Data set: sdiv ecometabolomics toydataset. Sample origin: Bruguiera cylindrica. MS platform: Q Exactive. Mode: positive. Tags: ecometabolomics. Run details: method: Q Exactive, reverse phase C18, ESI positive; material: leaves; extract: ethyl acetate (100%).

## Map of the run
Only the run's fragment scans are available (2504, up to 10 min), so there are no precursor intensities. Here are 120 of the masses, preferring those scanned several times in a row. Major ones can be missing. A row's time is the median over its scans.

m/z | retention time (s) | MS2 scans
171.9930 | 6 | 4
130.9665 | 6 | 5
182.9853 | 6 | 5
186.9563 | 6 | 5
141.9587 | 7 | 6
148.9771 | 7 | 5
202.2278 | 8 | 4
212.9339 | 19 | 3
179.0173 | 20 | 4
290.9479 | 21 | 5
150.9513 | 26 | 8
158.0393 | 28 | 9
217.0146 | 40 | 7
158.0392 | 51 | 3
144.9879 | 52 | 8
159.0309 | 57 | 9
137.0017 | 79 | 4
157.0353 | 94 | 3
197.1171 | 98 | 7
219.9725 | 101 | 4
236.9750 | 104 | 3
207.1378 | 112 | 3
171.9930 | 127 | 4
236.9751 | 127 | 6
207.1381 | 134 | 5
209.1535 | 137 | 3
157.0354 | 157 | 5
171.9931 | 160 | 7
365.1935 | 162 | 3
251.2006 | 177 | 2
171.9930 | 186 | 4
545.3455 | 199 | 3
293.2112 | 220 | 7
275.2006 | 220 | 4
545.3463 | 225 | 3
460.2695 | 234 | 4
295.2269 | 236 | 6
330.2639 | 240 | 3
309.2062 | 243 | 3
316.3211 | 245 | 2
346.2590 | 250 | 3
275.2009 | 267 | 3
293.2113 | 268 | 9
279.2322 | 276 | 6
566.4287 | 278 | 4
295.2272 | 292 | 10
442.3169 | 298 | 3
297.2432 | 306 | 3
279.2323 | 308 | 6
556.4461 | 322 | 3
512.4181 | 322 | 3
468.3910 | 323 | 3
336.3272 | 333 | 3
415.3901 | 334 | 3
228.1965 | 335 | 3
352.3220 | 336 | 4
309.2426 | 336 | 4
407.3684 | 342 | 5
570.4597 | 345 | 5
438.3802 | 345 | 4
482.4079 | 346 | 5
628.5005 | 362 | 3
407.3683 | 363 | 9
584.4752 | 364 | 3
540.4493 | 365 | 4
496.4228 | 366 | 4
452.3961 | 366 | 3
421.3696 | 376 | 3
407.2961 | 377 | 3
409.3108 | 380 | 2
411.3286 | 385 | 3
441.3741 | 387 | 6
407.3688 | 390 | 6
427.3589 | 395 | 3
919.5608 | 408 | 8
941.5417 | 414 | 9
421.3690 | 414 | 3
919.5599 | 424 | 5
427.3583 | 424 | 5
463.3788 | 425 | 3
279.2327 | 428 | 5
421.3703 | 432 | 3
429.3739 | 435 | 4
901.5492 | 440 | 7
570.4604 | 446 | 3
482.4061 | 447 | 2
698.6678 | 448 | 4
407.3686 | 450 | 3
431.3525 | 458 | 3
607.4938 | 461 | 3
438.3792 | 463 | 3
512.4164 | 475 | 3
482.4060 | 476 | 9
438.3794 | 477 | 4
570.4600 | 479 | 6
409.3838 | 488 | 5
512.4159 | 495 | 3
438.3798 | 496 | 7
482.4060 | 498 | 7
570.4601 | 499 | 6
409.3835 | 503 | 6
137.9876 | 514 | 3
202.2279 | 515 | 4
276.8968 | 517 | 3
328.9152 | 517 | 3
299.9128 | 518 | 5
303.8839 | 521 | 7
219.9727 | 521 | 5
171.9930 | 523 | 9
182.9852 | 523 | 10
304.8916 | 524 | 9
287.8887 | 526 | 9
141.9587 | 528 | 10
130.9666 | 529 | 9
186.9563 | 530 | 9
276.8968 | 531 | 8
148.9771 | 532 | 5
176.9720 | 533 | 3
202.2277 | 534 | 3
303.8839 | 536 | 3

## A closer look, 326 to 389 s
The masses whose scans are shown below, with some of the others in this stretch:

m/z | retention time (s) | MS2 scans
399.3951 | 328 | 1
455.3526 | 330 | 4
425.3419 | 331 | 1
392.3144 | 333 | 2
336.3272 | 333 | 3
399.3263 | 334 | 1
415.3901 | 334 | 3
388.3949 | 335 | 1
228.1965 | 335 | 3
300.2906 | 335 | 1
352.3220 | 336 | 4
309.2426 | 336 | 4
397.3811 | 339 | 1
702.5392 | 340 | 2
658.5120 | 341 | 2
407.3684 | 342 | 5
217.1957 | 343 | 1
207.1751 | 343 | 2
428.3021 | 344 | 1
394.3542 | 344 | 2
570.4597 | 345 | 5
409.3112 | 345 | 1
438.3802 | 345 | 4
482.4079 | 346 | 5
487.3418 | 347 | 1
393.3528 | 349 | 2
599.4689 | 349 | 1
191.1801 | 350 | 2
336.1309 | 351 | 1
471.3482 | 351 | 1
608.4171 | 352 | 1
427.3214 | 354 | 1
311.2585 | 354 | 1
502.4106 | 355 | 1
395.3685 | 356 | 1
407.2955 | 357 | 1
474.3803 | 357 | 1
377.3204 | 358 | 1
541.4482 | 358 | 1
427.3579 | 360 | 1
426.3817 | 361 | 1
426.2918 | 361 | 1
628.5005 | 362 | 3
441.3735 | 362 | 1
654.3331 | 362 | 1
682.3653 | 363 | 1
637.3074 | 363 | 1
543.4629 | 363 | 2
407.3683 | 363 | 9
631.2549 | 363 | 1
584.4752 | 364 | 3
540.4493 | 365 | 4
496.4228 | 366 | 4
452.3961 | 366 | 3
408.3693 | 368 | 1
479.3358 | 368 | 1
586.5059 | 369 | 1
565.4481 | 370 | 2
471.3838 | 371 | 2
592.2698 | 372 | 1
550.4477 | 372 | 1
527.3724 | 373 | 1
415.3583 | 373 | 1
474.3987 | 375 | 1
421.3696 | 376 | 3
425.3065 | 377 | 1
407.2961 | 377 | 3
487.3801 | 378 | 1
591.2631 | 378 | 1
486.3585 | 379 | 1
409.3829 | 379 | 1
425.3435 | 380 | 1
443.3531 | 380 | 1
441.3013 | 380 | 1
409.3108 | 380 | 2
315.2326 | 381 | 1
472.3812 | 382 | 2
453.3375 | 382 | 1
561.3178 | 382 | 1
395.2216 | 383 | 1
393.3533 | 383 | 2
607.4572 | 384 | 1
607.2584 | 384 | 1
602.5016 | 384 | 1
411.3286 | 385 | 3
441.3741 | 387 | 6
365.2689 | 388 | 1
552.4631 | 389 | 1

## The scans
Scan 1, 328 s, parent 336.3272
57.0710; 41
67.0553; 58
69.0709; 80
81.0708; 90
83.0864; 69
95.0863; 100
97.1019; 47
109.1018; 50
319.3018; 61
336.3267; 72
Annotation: The ion is C22H42NO+. Confidence 0.99.
Assigned peaks:
- 57.0710 = C4H9+
- 67.0553 = C5H7+
- 69.0709 = C5H9+
- 81.0708 = C6H9+
- 83.0864 = C6H11+
- 95.0863 = C7H11+
- 97.1019 = C7H13+
- 109.1018 = C8H13+
- 319.3018 = C22H39O+ (loss of NH3)
- 336.3267 = precursor

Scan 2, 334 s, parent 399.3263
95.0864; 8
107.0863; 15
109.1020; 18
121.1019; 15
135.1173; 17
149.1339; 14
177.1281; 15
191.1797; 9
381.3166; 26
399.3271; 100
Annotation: The ion is C27H43O2+. Confidence 1.00.
Assigned peaks:
- 95.0864 = C7H11+
- 107.0863 = C8H11+
- 109.1020 = C8H13+
- 135.1173 = C10H15+
- 149.1339 = C11H17+
- 177.1281 = C12H17O+
- 191.1797 = C14H23+
- 381.3166 = C27H41O+ (loss of H2O)
- 399.3271 = precursor

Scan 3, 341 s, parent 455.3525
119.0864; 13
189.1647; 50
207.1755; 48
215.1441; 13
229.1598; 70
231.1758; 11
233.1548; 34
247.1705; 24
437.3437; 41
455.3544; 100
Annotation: The ion is C30H47O3+. Confidence 1.00. Likely class: Prenol lipids.
Assigned peaks:
- 119.0864 = C9H11+
- 189.1647 = C14H21+
- 207.1755 = C14H23O+
- 215.1441 = C15H19O+
- 229.1598 = C16H21O+
- 231.1758 = C16H23O+
- 233.1548 = C15H21O2+
- 247.1705 = C16H23O2+
- 437.3437 = C30H45O2+ (loss of H2O)
- 455.3544 = precursor

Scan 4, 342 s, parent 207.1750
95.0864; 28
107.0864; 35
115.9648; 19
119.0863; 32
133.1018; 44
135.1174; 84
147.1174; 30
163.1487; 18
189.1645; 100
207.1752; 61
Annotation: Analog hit: 12-Hydroxy lauric acid | O=C(O)CCCCCCCCCCCO | [M+H-2H2O]+ | delta +26.0157 | +C2H2. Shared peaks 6, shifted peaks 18. That gives C14H23O+. Suggests C2H2 more (two carbons and a double bond). The formula is firmer than the structure.
Assigned peaks:
- 95.0864 = C7H11+
- 107.0864 = C8H11+
- 119.0863 = C9H11+ (loss of C5H12O)
- 133.1018 = C10H13+ (loss of C4H10O)
- 135.1174 = C10H15+ (loss of C4H8O)
- 147.1174 = C11H15+ (loss of C3H8O)
- 163.1487 = C12H19+ (loss of C2H4O)
- 189.1645 = C14H21+ (loss of H2O)
- 207.1752 = precursor

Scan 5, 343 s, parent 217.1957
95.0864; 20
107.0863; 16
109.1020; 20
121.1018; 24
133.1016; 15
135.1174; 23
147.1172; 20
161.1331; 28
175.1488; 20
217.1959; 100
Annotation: The ion is C16H25+. Confidence 1.00.
Assigned peaks:
- 95.0864 = C7H11+
- 107.0863 = C8H11+
- 109.1020 = C8H13+
- 133.1016 = C10H13+ (loss of C6H12)
- 135.1174 = C10H15+ (loss of C6H10)
- 147.1172 = C11H15+ (loss of C5H10)
- 161.1331 = C12H17+ (loss of C4H8)
- 175.1488 = C13H19+ (loss of C3H6)
- 217.1959 = precursor

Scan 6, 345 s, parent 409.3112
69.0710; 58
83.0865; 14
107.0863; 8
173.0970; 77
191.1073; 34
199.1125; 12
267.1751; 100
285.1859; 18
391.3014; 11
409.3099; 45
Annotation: The ion is C28H41O2+. Confidence 1.00.
Assigned peaks:
- 69.0710 = C5H9+
- 83.0865 = C6H11+
- 107.0863 = C8H11+
- 173.0970 = C12H13O+
- 191.1073 = C12H15O2+
- 199.1125 = C14H15O+
- 267.1751 = C19H23O+
- 285.1859 = C19H25O2+
- 391.3014 = C28H39O+ (loss of H2O)
- 409.3099 = precursor

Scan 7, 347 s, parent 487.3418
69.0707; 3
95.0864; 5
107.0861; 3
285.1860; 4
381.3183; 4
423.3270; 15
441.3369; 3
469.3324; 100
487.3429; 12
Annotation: The ion is C30H47O5+. Confidence 1.00.
Assigned peaks:
- 95.0864 = C7H11+
- 285.1860 = C19H25O2+
- 381.3183 = C27H41O+
- 423.3270 = C29H43O2+ (loss of CH2O2 + H2O)
- 469.3324 = C30H45O4+ (loss of H2O)
- 487.3429 = precursor

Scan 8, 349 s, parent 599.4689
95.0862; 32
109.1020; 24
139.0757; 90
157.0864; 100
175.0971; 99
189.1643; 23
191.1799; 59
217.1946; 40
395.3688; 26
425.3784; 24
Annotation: Best ion formula, uncertain: C38H63O5+. Confidence 0.57.
Assigned peaks:
- 95.0862 = C7H11+
- 109.1020 = C8H13+
- 139.0757 = C8H11O2+
- 157.0864 = C8H13O3+
- 175.0971 = C8H15O4+
- 189.1643 = C14H21+
- 191.1799 = C14H23+
- 395.3688 = C29H47+
- 425.3784 = C30H49O+

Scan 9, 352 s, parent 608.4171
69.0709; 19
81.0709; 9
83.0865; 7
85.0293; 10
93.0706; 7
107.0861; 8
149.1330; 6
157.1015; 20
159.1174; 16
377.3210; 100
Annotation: Likely formula C34H54O8 ([M+NH4]+, ion C34H58NO8+). Some main peaks are unassigned, so the spectrum may be mixed.

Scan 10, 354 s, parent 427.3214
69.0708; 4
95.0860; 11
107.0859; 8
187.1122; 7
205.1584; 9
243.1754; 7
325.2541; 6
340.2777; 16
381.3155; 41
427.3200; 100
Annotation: The ion is C28H43O3+. Confidence 0.99.
Assigned peaks:
- 69.0708 = C5H9+
- 95.0860 = C7H11+
- 107.0859 = C8H11+
- 187.1122 = C13H15O+
- 205.1584 = C14H21O+
- 243.1754 = C17H23O+
- 325.2541 = C23H33O+
- 340.2777 = C24H36O+•
- 381.3155 = C27H41O+ (loss of CH2O2)
- 427.3200 = precursor

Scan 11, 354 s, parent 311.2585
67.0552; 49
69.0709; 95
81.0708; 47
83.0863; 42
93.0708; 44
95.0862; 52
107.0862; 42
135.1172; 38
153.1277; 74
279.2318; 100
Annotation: The ion is C19H35O3+. Confidence 1.00.
Assigned peaks:
- 67.0552 = C5H7+
- 69.0709 = C5H9+
- 81.0708 = C6H9+
- 83.0863 = C6H11+
- 93.0708 = C7H9+
- 95.0862 = C7H11+
- 107.0862 = C8H11+
- 135.1172 = C10H15+
- 153.1277 = C10H17O+
- 279.2318 = C18H31O2+ (loss of CH4O)

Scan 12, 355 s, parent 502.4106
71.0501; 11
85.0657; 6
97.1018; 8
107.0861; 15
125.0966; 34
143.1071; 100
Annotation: Level 4: C28H56NO6+.
Assigned peaks:
- 71.0501 = C4H7O+
- 85.0657 = C5H9O+
- 97.1018 = C7H13+
- 107.0861 = C8H11+
- 125.0966 = C8H13O+
- 143.1071 = C8H15O2+

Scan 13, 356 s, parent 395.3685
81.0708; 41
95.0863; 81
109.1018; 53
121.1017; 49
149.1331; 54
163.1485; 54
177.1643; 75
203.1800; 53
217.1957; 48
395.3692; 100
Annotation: The ion is C29H47+. Confidence 0.99. Likely class: Steroids and steroid derivatives.
Assigned peaks:
- 81.0708 = C6H9+
- 95.0863 = C7H11+
- 109.1018 = C8H13+
- 149.1331 = C11H17+
- 163.1485 = C12H19+
- 177.1643 = C13H21+
- 203.1800 = C15H23+
- 217.1957 = C16H25+
- 395.3692 = precursor

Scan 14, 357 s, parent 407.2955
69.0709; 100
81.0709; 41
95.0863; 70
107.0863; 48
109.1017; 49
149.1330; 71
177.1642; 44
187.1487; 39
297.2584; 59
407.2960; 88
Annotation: Best ion formula, uncertain: C28H39O2+. Confidence 0.69.
Assigned peaks:
- 69.0709 = C5H9+
- 81.0709 = C6H9+
- 95.0863 = C7H11+
- 107.0863 = C8H11+
- 109.1017 = C8H13+
- 149.1330 = C11H17+
- 177.1642 = C13H21+
- 187.1487 = C14H19+
- 297.2584 = C22H33+
- 407.2960 = precursor

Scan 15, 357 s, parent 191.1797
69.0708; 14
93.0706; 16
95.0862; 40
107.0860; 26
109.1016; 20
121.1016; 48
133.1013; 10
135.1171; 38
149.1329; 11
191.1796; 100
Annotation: The ion is C14H23+. Confidence 1.00.
Assigned peaks:
- 69.0708 = C5H9+
- 93.0706 = C7H9+ (loss of C7H14)
- 95.0862 = C7H11+ (loss of C7H12)
- 107.0860 = C8H11+ (loss of C6H12)
- 109.1016 = C8H13+ (loss of C6H10)
- 133.1013 = C10H13+ (loss of C4H10)
- 135.1171 = C10H15+ (loss of C4H8)
- 149.1329 = C11H17+ (loss of C3H6)
- 191.1796 = precursor

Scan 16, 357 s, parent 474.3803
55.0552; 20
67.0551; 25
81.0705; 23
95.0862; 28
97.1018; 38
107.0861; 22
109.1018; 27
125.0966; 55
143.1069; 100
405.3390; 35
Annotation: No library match. Tentative formulas, best first: C26H52NO6+, score 0.80. Assuming C26H52NO6+: fragment formulas: 143.1069 C8H15O2+, 125.0966 C8H13O+, 109.1018 C8H13+, 107.0861 C8H11+, 97.1018 C7H13+, 95.0862 C7H11+, 81.0705 C6H9+, 67.0551 C5H7+, 55.0552 C4H7+.

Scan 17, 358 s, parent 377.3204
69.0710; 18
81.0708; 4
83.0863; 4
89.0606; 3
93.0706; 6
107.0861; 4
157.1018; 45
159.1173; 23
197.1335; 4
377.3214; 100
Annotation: The ion is C28H41+. Confidence 0.99.
Assigned peaks:
- 69.0710 = C5H9+
- 81.0708 = C6H9+
- 83.0863 = C6H11+
- 93.0706 = C7H9+
- 107.0861 = C8H11+
- 157.1018 = C12H13+
- 159.1173 = C12H15+
- 197.1335 = C15H17+
- 377.3214 = precursor
Chance of each structure for C28H44O2 [M+H-2H2O]+:
- CC1=C(C=CC2=CCCC3(C)C2CCC3C(C)C=CC(C)C(C)C)CC(O)CC1O (0.06)
- CC(C)C(C)C=CC(C)C1CCC2C3=C(CCC21C)C1(C)CCC(O)CC1(O)C=C3 (in silico) (0.05)
- something else (0.89)

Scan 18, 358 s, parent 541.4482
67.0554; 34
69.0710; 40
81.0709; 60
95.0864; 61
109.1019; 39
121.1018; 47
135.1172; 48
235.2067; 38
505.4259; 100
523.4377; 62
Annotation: Best ion formula, uncertain: C28H62NO8+. What was isolated is the M+1 isotope of that ion. Confidence 0.57.

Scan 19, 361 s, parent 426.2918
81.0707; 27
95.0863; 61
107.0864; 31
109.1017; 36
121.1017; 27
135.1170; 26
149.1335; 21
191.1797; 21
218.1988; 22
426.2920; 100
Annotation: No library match. Formula: undetermined. Small ions: 149.1335 C11H17+, 135.1170 C10H15+, 109.1017 C8H13+, 107.0864 C8H11+, 95.0863 C7H11+, 81.0707 C6H9+.

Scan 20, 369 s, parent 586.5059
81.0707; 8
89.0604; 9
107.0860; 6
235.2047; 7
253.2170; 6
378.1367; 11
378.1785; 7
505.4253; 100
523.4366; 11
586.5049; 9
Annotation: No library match. Tentative formulas, best first: C34H68NO6+, score 0.86. Top candidate: [M+NH4]+ of C34H64O6. Assuming C34H68NO6+: assigned ions: 523.4366 C32H59O5+, 505.4253 C32H57O4+, 253.2170 C16H29O2+, 107.0860 C8H11+, 81.0707 C6H9+.

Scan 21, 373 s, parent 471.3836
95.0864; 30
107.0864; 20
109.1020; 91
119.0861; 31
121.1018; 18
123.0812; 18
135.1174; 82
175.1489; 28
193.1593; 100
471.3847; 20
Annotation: Best ion formula, uncertain: C31H51O3+. Confidence 0.53.
Assigned peaks:
- 95.0864 = C7H11+
- 107.0864 = C8H11+
- 109.1020 = C8H13+
- 119.0861 = C9H11+
- 123.0812 = C8H11O+
- 135.1174 = C10H15+
- 175.1489 = C13H19+
- 193.1593 = C13H21O+
- 471.3847 = precursor

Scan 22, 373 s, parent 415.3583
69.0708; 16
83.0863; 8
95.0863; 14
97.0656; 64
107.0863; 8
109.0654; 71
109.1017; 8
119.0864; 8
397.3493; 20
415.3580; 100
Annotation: The ion is C28H47O2+. Confidence 1.00. Likely class: Steroids and steroid derivatives.
Assigned peaks:
- 69.0708 = C5H9+
- 83.0863 = C6H11+
- 95.0863 = C7H11+
- 97.0656 = C6H9O+
- 107.0863 = C8H11+
- 109.0654 = C7H9O+
- 109.1017 = C8H13+
- 119.0864 = C9H11+
- 397.3493 = C28H45O+ (loss of H2O)
- 415.3580 = precursor

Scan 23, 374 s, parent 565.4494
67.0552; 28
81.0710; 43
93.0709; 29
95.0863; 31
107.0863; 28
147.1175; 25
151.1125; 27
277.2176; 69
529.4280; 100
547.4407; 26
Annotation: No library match. Tentative formulas, best first: C34H61O6+, score 0.71. Top candidate: [M+H]+ of C34H60O6. Assuming C34H61O6+: assigned product ions: 547.4407 C34H59O5+, 529.4280 C34H57O4+, 277.2176 C18H29O2+, 151.1125 C10H15O+, 147.1175 C11H15+, 107.0863 C8H11+, 95.0863 C7H11+, 93.0709 C7H9+, 81.0710 C6H9+, 67.0552 C5H7+. Precursor loses H2O to 547.4407, 2 H2O to 529.4280.

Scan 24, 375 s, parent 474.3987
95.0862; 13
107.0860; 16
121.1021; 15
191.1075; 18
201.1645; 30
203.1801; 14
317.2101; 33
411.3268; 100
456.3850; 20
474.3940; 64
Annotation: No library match. Formula: undetermined. Small ions: 107.0860 C8H11+, 95.0862 C7H11+.

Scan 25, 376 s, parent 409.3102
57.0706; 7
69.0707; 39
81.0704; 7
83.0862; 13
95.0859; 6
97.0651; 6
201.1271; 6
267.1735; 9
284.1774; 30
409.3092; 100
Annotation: Best ion formula, uncertain: C28H41O2+. This scan alone may not settle the call. Confidence 0.74.
Assigned peaks:
- 57.0706 = C4H9+
- 69.0707 = C5H9+
- 81.0704 = C6H9+
- 83.0862 = C6H11+
- 95.0859 = C7H11+
- 97.0651 = C6H9O+
- 201.1271 = C14H17O+
- 284.1774 = C19H24O2+•
- 409.3092 = precursor

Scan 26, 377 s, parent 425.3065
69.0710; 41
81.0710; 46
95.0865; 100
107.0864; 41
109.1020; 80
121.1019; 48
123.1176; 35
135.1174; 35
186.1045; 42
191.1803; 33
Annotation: The ion is C28H41O3+. Confidence 0.97.
Assigned peaks:
- 69.0710 = C5H9+
- 81.0710 = C6H9+
- 95.0865 = C7H11+
- 107.0864 = C8H11+
- 109.1020 = C8H13+
- 123.1176 = C9H15+
- 135.1174 = C10H15+
- 186.1045 = C13H14O+•
- 191.1803 = C14H23+

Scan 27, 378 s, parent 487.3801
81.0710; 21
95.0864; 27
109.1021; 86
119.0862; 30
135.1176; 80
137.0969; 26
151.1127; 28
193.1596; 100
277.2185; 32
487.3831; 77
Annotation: The ion is C31H51O4+. This scan alone may not settle the call. Confidence 0.95.
Assigned peaks:
- 81.0710 = C6H9+
- 95.0864 = C7H11+
- 109.1021 = C8H13+
- 119.0862 = C9H11+
- 135.1176 = C10H15+
- 137.0969 = C9H13O+
- 151.1127 = C10H15O+
- 193.1596 = C13H21O+
- 277.2185 = C18H29O2+
- 487.3831 = precursor

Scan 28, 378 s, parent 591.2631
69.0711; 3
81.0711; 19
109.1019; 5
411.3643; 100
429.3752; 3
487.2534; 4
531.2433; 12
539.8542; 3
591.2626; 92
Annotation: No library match. Formula: undetermined. Precursor loses C2H4O2 to 531.2433. Small ions: 81.0711 C6H9+.

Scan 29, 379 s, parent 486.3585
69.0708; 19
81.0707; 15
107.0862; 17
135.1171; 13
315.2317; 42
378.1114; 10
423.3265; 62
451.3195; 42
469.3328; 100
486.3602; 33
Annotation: The ion is C30H48NO4+. Confidence 1.00.
Assigned peaks:
- 69.0708 = C5H9+
- 81.0707 = C6H9+
- 107.0862 = C8H11+
- 135.1171 = C10H15+
- 315.2317 = C21H31O2+
- 423.3265 = C29H43O2+ (loss of CH5NO2)
- 469.3328 = C30H45O4+ (loss of NH3)
- 486.3602 = precursor

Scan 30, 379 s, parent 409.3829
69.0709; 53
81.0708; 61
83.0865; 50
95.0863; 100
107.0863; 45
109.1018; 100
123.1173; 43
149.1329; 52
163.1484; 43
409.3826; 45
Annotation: The ion is C30H49+. This scan alone may not settle the call. Confidence 0.98.
Assigned peaks:
- 69.0709 = C5H9+
- 81.0708 = C6H9+
- 83.0865 = C6H11+
- 95.0863 = C7H11+
- 107.0863 = C8H11+
- 109.1018 = C8H13+
- 123.1173 = C9H15+
- 149.1329 = C11H17+
- 163.1484 = C12H19+
- 409.3826 = precursor

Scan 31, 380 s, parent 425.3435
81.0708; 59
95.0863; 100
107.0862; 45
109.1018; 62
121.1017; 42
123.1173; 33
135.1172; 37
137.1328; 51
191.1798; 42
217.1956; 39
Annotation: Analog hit: Katonic acid methyl ester | COC(=O)C1(C)CCC2(C)CCC3(C)C(=CCC4C5(C)CCC(O)C(C)(C)C5CCC43C)C2C1 | [M+H-H2O]+ | delta -28.0313 | -C2H4. 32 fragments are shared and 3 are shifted. That gives C29H45O2+. The formula is firmer than the structure.
Assigned peaks:
- 81.0708 = C6H9+
- 95.0863 = C7H11+
- 107.0862 = C8H11+
- 109.1018 = C8H13+
- 123.1173 = C9H15+
- 135.1172 = C10H15+
- 137.1328 = C10H17+
- 191.1798 = C14H23+
- 217.1956 = C16H25+

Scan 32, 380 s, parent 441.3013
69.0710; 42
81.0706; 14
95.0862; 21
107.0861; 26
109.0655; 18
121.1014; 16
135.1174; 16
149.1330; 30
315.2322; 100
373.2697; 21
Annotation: Likely formula C28H40O4 ([M+H]+, ion C28H41O4+). Confidence 0.82.
Assigned peaks:
- 69.0710 = C5H9+
- 81.0706 = C6H9+
- 95.0862 = C7H11+
- 107.0861 = C8H11+
- 109.0655 = C7H9O+
- 135.1174 = C10H15+
- 149.1330 = C11H17+
- 315.2322 = C21H31O2+
Chance of each structure for C28H40O4 [M+H]+:
- Jiangxienone, CC(C)C(C)C=CC(C)C1CCC2C(=CC(=O)OC3(C)CCC=CC3=O)C(=O)CCC21C (0.16)
- something else (0.84)

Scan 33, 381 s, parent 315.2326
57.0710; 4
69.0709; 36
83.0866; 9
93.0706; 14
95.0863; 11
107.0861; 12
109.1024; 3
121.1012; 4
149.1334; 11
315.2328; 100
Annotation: The ion is C21H31O2+. Confidence 1.00.
Assigned peaks:
- 57.0710 = C4H9+
- 69.0709 = C5H9+
- 83.0866 = C6H11+
- 93.0706 = C7H9+
- 95.0863 = C7H11+
- 107.0861 = C8H11+
- 109.1024 = C8H13+
- 149.1334 = C11H17+
- 315.2328 = precursor

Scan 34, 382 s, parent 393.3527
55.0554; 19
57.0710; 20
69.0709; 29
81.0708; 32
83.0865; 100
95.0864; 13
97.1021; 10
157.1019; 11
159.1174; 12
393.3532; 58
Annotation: Best ion formula, uncertain: C29H45+. Confidence 0.83.
Assigned peaks:
- 55.0554 = C4H7+
- 57.0710 = C4H9+
- 69.0709 = C5H9+
- 81.0708 = C6H9+
- 83.0865 = C6H11+
- 95.0864 = C7H11+
- 97.1021 = C7H13+
- 157.1019 = C12H13+
- 159.1174 = C12H15+
- 393.3532 = precursor
Chance of each structure:
- 7alpha-Hydroxystigmasterol, CCC(C=CC(C)C1CCC2C3C(O)C=C4CC(O)CCC4(C)C3CCC12C)C(C)C as [M+H-2H2O]+ (0.08)
- CCC(C=CC(C)C1CCC2C3C=CC4=CC=CCC4(C)C3CCC12C)C(C)C as [M+H]+ (0.05)
- CCC(C=CC(C)C1CCC2C3CC=C4CC(O)CC(O)C4(C)C3CCC12C)C(C)C as [M+H-2H2O]+ (0.05)
- something else (0.82)

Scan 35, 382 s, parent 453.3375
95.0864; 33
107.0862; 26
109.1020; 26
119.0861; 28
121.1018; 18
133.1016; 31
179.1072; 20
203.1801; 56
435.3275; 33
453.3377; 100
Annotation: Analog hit: Katonic acid | CC1(C(=O)O)CCC2(C)CCC3(C)C(=CCC4C5(C)CCC(O)C(C)(C)C5CCC43C)C2C1 | [M+H-H2O]+ | delta +13.9793 | +O -H2. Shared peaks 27, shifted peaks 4. Ion formula C30H45O3+. The scaffold is a hypothesis.
Assigned peaks:
- 95.0864 = C7H11+
- 107.0862 = C8H11+
- 109.1020 = C8H13+
- 119.0861 = C9H11+
- 133.1016 = C10H13+
- 203.1801 = C15H23+
- 453.3377 = precursor

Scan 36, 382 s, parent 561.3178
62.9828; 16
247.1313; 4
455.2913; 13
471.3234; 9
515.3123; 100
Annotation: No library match. Tentative formulas, best first: C33H46NaO6+, score 0.13. Precursor loses CH2O2 to 515.3123.

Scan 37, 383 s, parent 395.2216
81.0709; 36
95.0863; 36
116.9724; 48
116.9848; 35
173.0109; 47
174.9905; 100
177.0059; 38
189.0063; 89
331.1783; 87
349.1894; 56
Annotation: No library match. Formula: undetermined. Small ions: 95.0863 C7H11+, 81.0709 C6H9+.

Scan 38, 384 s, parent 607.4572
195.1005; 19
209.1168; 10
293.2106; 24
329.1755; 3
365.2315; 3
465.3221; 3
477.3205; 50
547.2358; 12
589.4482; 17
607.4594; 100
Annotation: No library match. Tentative formulas, best first: C34H64NaO7+, score 0.09. Precursor loses H2O to 589.4482.

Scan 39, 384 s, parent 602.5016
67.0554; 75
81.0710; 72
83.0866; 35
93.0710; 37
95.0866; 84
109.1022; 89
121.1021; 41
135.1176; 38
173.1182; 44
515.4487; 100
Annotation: Best ion formula, uncertain: C34H68NO7+. Confidence 0.69.
Assigned peaks:
- 67.0554 = C5H7+
- 81.0710 = C6H9+
- 83.0866 = C6H11+
- 93.0710 = C7H9+
- 95.0866 = C7H11+
- 109.1022 = C8H13+
- 135.1176 = C10H15+
- 173.1182 = C9H17O3+

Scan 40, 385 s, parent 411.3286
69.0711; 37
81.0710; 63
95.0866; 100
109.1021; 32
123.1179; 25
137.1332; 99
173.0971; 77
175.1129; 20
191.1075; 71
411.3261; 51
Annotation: The ion is C28H43O2+. Confidence 0.93. Likely class: Steroids and steroid derivatives. This scan alone may not settle the call.
Assigned peaks:
- 69.0711 = C5H9+
- 81.0710 = C6H9+
- 95.0866 = C7H11+
- 109.1021 = C8H13+
- 123.1179 = C9H15+
- 137.1332 = C10H17+
- 173.0971 = C12H13O+
- 175.1129 = C12H15O+
- 191.1075 = C12H15O2+
- 411.3261 = precursor

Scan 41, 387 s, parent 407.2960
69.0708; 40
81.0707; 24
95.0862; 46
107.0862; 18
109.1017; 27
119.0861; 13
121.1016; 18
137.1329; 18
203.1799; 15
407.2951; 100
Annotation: Best ion formula, uncertain: C28H39O2+. Confidence 0.69.
Assigned peaks:
- 69.0708 = C5H9+
- 81.0707 = C6H9+
- 95.0862 = C7H11+
- 107.0862 = C8H11+
- 109.1017 = C8H13+
- 119.0861 = C9H11+
- 137.1329 = C10H17+
- 203.1799 = C15H23+
- 407.2951 = precursor

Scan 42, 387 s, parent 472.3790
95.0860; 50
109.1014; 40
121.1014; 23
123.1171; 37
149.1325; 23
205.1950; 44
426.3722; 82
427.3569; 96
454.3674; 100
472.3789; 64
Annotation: Likely formula C30H49NO3 ([M+H]+, ion C30H50NO3+). Confidence 0.77.
Assigned peaks:
- 95.0860 = C7H11+
- 109.1014 = C8H13+
- 123.1171 = C9H15+
- 149.1325 = C11H17+
- 205.1950 = C15H25+
- 427.3569 = C29H47O2+ (loss of CH3NO)
- 454.3674 = C30H48NO2+ (loss of H2O)
- 472.3789 = precursor

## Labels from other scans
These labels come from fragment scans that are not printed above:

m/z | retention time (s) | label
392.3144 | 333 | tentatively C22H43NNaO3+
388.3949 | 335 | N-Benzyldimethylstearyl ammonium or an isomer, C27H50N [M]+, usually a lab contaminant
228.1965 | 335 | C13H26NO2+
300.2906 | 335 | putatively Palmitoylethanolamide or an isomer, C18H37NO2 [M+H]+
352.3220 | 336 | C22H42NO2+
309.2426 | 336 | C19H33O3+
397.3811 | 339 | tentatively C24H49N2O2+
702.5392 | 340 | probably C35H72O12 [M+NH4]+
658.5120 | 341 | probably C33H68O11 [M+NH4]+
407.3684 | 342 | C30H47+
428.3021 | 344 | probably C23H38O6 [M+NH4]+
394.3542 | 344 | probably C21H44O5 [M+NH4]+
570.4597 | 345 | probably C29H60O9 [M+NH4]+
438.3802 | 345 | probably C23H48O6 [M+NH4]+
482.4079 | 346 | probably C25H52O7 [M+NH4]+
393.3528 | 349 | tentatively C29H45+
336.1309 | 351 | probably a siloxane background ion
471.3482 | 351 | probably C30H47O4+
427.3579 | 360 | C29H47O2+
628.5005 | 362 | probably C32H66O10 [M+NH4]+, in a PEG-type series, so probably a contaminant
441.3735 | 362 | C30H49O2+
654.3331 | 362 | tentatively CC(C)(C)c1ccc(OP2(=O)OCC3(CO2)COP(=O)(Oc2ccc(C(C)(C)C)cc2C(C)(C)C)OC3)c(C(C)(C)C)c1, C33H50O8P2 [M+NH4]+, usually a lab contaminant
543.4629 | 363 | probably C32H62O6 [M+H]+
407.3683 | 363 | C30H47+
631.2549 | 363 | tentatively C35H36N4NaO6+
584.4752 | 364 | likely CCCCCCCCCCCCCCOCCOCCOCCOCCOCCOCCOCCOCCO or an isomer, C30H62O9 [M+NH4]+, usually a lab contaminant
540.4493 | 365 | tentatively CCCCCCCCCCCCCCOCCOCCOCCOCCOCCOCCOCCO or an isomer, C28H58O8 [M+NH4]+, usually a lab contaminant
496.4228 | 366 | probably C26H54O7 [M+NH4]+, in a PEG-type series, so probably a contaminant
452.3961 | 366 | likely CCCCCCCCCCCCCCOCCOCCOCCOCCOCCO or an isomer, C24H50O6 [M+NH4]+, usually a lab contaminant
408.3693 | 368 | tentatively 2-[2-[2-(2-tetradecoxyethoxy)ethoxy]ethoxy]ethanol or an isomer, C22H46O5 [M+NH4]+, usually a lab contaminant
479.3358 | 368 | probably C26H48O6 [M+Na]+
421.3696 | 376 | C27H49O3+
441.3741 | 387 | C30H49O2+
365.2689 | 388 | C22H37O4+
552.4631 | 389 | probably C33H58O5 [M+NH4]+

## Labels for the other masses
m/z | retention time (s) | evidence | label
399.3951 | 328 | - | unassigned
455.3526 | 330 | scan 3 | C30H47O3+
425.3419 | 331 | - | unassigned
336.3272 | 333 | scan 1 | C22H42NO+
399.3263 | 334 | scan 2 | C27H43O2+
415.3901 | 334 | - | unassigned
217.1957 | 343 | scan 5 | C16H25+
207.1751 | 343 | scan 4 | C14H23O+
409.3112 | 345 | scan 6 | C28H41O2+
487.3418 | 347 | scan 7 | C30H47O5+
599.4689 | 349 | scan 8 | tentatively C38H63O5+
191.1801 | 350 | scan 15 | C14H23+
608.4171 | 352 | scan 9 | probably C34H54O8 [M+NH4]+ (the spectrum may be mixed)
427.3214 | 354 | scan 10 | C28H43O3+
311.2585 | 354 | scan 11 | C19H35O3+
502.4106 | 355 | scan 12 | C28H56NO6+
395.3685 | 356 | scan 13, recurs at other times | C29H47+ (perhaps background, or a peak's tail)
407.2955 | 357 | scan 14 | tentatively C28H39O2+
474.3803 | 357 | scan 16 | unassigned
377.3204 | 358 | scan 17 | C28H41+
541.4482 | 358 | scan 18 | perhaps an isotope peak of C28H62NO8+
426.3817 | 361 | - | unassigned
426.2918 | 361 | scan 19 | unassigned
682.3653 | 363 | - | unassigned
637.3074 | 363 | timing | probably [M+H]+ of the molecule that gives 654.3331 (C33H50O8P2), usually a lab contaminant
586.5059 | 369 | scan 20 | unassigned
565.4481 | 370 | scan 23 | unassigned
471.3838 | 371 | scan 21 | tentatively C31H51O3+
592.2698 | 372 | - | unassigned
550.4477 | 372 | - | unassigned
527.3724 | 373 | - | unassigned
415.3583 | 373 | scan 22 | C28H47O2+
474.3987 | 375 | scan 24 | unassigned
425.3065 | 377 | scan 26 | C28H41O3+
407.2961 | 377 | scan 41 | tentatively C28H39O2+
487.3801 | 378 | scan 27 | probably C31H51O4+
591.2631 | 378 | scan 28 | unassigned
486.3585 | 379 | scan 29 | C30H48NO4+
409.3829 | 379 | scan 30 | probably C30H49+
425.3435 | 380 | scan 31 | C29H45O2+
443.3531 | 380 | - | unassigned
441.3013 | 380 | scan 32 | probably C28H40O4 [M+H]+
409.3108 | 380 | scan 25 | tentatively C28H41O2+
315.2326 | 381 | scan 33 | C21H31O2+
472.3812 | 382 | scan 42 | probably C30H49NO3 [M+H]+
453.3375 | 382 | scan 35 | C30H45O3+
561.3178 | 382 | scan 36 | unassigned
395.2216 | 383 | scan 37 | unassigned
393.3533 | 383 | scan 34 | tentatively C29H45+
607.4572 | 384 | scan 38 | unassigned
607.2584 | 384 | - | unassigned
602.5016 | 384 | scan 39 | tentatively C34H68NO7+
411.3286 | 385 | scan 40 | probably C28H43O2+

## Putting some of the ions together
- At 362 s, 2 masses probably come from one molecule, tentatively CC(C)(C)c1ccc(OP2(=O)OCC3(CO2)COP(=O)(Oc2ccc(C(C)(C)C)cc2C(C)(C)C)OC3)c(C(C)(C)C)c1 (C33H50O8P2), usually a lab contaminant: 654.3331 [M+NH4]+ and 637.3074 [M+H]+.